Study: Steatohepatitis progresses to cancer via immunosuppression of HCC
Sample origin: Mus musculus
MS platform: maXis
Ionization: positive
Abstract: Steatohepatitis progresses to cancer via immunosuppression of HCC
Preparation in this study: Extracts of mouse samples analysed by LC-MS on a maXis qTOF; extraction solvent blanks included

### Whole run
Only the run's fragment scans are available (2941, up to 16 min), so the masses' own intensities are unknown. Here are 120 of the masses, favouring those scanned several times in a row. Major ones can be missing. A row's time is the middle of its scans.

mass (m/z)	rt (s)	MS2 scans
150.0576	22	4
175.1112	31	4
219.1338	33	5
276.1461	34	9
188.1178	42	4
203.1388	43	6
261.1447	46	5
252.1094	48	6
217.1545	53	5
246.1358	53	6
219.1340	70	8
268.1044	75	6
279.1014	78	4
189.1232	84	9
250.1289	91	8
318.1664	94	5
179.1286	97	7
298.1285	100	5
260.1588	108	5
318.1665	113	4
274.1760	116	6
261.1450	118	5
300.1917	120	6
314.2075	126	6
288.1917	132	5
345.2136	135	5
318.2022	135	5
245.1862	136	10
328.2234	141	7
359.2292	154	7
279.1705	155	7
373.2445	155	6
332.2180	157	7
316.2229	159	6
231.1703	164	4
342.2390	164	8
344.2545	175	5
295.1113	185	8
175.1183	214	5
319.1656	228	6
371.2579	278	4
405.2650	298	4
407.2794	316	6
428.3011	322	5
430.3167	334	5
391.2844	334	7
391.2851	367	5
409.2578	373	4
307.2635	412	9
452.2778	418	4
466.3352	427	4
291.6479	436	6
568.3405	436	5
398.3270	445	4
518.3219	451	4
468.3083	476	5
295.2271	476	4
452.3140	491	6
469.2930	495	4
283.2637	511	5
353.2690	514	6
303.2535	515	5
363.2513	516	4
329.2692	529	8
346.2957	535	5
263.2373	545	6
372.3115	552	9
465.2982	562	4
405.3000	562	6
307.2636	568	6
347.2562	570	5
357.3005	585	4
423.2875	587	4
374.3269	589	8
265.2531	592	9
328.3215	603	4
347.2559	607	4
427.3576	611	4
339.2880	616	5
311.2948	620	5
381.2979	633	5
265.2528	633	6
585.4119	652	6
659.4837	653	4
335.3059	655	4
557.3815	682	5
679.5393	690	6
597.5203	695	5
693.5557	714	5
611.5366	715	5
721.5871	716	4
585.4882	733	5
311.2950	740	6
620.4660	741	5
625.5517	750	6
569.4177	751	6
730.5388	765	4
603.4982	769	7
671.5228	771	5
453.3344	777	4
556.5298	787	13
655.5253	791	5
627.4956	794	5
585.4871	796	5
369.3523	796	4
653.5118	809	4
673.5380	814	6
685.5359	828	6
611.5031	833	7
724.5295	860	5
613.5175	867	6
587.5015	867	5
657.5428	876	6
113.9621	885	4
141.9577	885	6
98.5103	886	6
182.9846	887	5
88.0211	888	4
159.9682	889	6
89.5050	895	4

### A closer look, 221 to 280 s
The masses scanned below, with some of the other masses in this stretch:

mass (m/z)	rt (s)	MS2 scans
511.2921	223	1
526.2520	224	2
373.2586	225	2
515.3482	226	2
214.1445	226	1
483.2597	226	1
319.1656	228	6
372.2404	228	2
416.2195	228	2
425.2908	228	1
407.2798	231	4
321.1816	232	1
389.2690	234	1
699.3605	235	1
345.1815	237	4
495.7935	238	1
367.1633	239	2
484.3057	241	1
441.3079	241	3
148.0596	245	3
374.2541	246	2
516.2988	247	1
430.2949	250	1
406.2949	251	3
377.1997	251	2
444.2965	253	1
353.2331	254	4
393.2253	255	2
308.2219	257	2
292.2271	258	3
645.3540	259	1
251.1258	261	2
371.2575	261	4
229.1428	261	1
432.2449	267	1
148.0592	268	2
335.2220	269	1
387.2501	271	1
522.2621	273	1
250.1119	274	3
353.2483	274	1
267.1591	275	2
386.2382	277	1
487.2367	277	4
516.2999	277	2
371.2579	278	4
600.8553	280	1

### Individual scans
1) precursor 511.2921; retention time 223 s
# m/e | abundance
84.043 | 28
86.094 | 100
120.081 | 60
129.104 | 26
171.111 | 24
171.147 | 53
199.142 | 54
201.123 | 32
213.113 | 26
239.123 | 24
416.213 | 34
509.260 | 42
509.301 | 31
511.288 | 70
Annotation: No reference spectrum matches. No formula scored well. Low-mass fragments fit 120.081 C8H10N+.

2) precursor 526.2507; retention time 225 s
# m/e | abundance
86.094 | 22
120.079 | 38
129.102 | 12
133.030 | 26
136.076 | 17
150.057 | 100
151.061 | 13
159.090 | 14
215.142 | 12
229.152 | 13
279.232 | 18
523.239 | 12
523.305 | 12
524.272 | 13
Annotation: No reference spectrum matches. No formula scored well. Low-mass fragments fit 136.076 C8H10NO+, 129.102 C6H13N2O+.

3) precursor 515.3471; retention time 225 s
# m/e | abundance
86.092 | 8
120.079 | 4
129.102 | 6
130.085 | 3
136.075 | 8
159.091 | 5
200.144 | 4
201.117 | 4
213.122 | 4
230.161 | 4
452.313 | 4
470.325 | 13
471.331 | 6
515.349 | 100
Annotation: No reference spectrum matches. No formula scored well. Low-mass fragments fit 159.091 C10H11N2+, 136.075 C8H10NO+, 129.102 C6H13N2O+.

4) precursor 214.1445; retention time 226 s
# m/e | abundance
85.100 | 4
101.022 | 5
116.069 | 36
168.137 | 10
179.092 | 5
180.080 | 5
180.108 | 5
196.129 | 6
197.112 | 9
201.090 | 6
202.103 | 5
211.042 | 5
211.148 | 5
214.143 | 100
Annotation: Tentative composition C11H20NO3+.

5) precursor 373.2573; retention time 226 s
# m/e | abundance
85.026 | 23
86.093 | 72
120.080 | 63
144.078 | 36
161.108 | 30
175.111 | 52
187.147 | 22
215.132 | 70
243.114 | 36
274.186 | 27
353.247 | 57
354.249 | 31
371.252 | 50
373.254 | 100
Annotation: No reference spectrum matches. No formula scored well. Low-mass fragments fit 120.080 C8H10N+.

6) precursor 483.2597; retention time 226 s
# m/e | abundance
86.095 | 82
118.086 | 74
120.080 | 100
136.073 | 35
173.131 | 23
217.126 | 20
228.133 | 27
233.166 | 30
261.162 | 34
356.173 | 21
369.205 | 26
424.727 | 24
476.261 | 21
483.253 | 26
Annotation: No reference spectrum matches. No formula scored well. Low-mass fragments fit 120.080 C8H10N+, 118.086 C5H12NO2+.

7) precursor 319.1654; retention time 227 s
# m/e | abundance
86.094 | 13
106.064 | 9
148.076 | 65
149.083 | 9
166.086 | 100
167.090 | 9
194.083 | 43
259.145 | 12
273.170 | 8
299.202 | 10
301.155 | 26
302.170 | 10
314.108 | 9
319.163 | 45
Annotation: Ion C17H23N2O4+, likely [M+H]+ of C17H22N2O4; structure open. (p = 0.79).
Candidates for C17H22N2O4 [M+H]+, with the chance of each:
- 14% CCc1c(Cc2[nH]c(C(=O)O)c(C)c2CC)[nH]c(C(=O)O)c1C
- 86% none of these
Peaks:
- m/z 319.163 C17H23N2O4+ (precursor)
- m/z 166.086 C9H12NO2+ (loss of C8H11NO2)
- m/z 148.076 C9H10NO+ (loss of C8H13NO3)

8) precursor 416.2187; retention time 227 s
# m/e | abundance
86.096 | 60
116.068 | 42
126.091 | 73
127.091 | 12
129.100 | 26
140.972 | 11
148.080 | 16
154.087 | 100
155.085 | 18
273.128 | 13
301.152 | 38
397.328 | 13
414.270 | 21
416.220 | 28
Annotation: Tentative composition C22H30N3O5+. This scan alone may not settle the call.

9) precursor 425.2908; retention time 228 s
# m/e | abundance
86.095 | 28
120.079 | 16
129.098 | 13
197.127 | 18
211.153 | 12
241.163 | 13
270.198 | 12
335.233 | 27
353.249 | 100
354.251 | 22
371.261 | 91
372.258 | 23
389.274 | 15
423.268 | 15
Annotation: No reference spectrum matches. No formula scored well.

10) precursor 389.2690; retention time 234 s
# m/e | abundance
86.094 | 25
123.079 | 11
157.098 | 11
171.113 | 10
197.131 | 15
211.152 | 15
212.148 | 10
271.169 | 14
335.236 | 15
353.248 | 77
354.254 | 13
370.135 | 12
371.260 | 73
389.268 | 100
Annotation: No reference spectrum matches. No formula scored well. Neutral losses: 3 H2O to 335.236.

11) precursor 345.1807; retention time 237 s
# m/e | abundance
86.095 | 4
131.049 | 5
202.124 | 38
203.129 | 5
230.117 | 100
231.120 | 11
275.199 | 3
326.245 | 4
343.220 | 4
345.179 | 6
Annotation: Ion C19H25N2O4+, likely [M+H]+ of C19H24N2O4; structure open. This scan alone may not settle the call. (p = 0.84).
Peaks:
- m/z 345.179 C19H25N2O4+ (precursor)
- m/z 230.117 C14H16NO2+ (loss of C5H9NO2)
- m/z 131.049 C9H7O+
- m/z 86.095 C5H12N+

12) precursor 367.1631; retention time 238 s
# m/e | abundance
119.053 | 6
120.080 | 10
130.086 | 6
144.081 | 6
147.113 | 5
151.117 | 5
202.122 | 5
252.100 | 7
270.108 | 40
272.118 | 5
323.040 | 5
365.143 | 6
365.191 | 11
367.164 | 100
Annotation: Appears at about the same time as scan 11, and the two masses fit one molecule, C19H24N2O4, as [M+H]+ there and [M+Na]+ here. Going by this scan only: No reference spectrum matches. No formula scored well. Low-mass fragments fit 147.113 C6H15N2O2+, 144.081 C10H10N+, 130.086 C6H12NO2+, 120.080 C8H10N+.

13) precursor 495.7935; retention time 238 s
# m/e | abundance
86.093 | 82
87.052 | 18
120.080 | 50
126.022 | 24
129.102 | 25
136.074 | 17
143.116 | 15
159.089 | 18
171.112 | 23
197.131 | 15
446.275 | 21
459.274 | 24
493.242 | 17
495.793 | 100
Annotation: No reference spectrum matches. No formula scored well. Low-mass fragments fit 171.112 C8H15N2O2+, 129.102 C6H13N2O+, 120.080 C8H10N+.

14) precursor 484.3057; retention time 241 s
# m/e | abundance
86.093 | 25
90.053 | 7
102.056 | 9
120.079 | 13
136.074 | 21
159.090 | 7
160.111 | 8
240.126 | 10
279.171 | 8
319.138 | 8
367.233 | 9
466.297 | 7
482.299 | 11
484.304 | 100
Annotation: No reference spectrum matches. No formula scored well. Low-mass fragments fit 160.111 C11H14N+.

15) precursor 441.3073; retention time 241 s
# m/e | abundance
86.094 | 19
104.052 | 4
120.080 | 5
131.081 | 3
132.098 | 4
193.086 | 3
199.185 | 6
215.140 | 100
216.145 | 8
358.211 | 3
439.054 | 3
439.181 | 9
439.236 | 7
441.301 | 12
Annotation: Tentative composition C22H41N4O5+. This scan alone may not settle the call.

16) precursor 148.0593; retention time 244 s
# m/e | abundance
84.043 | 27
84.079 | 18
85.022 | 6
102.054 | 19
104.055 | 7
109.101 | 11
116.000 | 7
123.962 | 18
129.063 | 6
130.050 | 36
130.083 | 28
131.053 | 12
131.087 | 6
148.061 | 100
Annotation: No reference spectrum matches. No formula scored well. Neutral losses: CH2O2 to 102.054, CH2O2 + H2O to 84.043. Low-mass fragments fit 130.050 C5H8NO3+, 102.054 C4H8NO2+.

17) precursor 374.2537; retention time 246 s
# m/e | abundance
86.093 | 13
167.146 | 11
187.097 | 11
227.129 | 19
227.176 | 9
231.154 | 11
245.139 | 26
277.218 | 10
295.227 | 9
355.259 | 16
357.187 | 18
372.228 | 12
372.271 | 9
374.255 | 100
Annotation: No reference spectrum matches. No formula scored well.

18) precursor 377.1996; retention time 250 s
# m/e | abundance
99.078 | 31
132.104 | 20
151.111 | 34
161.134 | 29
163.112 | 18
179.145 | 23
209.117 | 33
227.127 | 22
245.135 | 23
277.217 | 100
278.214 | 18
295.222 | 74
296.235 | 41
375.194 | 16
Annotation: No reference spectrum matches. No formula scored well. Low-mass fragments fit 151.111 C10H15O+.

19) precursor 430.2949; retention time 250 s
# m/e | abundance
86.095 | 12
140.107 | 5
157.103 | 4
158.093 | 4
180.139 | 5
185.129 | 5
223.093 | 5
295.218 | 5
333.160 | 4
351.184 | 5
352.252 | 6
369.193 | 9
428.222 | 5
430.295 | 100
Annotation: Tentative composition C26H40NO4+. This scan alone may not settle the call.

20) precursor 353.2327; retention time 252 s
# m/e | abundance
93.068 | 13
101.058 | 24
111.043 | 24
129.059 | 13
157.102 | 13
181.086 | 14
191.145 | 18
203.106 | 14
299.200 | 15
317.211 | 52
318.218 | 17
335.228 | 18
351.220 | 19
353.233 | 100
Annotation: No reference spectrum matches. No formula scored well. Neutral losses: 3 H2O to 299.200.

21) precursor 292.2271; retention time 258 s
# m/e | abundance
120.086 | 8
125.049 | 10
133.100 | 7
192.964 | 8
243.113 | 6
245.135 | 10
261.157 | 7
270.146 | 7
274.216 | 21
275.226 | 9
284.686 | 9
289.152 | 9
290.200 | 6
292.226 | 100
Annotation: The ion is C18H30NO2+.

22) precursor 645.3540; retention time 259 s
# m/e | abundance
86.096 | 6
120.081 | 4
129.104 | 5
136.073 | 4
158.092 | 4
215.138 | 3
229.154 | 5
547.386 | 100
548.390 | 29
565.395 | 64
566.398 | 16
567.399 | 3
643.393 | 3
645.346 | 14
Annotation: Ion C30H53N4O9S+, likely [M+H]+ of C30H52N4O9S; structure open.

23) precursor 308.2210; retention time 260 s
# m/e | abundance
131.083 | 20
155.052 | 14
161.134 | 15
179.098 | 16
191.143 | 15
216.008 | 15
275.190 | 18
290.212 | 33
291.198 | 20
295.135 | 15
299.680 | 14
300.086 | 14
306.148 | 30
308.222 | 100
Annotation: The ion is C18H30NO3+. This scan alone may not settle the call. Much of the strong signal is not assigned to this ion.

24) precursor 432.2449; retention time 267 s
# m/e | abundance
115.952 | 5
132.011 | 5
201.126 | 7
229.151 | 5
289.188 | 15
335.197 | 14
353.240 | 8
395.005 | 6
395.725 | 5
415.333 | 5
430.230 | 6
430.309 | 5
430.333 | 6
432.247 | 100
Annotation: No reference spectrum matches. No formula scored well.

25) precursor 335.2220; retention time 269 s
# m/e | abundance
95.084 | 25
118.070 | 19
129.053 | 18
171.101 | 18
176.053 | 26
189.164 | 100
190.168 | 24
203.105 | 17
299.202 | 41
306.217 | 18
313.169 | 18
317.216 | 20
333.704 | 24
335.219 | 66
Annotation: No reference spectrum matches. No formula scored well. Neutral losses: C6H10O4 to 189.164. Low-mass fragments fit 171.101 C9H15O3+.

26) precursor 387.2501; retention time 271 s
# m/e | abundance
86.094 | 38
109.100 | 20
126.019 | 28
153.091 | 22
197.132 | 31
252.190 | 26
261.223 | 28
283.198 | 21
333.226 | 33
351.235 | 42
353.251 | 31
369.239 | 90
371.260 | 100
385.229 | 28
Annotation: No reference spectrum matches. No formula scored well. Neutral losses: H2O to 369.239. Low-mass fragments fit 153.091 C9H13O2+, 109.100 C8H13+.

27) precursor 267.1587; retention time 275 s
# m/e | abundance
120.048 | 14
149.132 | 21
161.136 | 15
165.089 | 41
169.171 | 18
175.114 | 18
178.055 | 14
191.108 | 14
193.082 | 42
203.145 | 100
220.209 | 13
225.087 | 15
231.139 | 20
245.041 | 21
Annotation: The ion is C15H23O4+. This scan alone may not settle the call. Much of the strong signal is not assigned to this ion.

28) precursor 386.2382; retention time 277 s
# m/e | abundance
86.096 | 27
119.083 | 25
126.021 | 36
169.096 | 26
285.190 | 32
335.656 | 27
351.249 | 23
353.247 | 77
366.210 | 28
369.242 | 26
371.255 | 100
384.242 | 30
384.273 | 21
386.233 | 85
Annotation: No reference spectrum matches. No formula scored well. Low-mass fragments fit 86.096 C5H12N+.

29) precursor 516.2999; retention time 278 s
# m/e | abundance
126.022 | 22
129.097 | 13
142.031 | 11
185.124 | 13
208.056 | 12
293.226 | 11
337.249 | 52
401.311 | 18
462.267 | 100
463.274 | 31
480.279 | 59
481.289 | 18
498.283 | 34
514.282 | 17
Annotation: Ion C26H46NO7S+, likely [M+H]+ of C26H45NO7S; structure open.

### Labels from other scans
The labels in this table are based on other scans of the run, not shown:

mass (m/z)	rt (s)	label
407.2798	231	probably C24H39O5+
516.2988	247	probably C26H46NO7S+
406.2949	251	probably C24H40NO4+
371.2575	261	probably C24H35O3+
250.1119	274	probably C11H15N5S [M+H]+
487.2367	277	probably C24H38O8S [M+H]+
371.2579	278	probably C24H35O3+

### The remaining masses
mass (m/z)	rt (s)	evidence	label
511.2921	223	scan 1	unknown
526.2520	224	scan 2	unknown
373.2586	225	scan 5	unknown
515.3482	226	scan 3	unknown
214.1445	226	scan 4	tentatively C11H20NO3+
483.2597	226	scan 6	unknown
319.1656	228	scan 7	probably C17H22N2O4 [M+H]+
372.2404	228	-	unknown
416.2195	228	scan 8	tentatively C22H30N3O5+
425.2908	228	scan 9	unknown
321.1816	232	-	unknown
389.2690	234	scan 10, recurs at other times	unknown (perhaps background, or a peak's tail)
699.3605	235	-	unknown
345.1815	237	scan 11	probably C19H24N2O4 [M+H]+
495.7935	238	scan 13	unknown
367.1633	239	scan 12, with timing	probably [M+Na]+ of the molecule that gives 345.1815 (C19H24N2O4)
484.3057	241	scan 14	unknown
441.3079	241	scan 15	tentatively C22H41N4O5+
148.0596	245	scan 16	unknown
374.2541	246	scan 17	unknown
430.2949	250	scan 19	tentatively C26H40NO4+
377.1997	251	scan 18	unknown
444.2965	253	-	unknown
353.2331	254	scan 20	unknown
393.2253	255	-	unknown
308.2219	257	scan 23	probably C18H30NO3+ (the spectrum may be mixed)
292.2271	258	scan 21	probably C18H30NO2+
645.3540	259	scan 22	probably C30H52N4O9S [M+H]+
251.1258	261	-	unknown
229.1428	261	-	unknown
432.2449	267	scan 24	unknown
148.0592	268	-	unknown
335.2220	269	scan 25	unknown
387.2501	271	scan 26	unknown
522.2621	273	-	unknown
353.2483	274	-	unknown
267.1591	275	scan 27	probably C15H23O4+ (the spectrum may be mixed)
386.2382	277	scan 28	unknown
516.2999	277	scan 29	probably C26H45NO7S [M+H]+
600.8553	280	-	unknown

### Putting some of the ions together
- At 237 s, 2 masses probably come from one molecule, C19H24N2O4: 345.1815 [M+H]+ and 367.1633 [M+Na]+.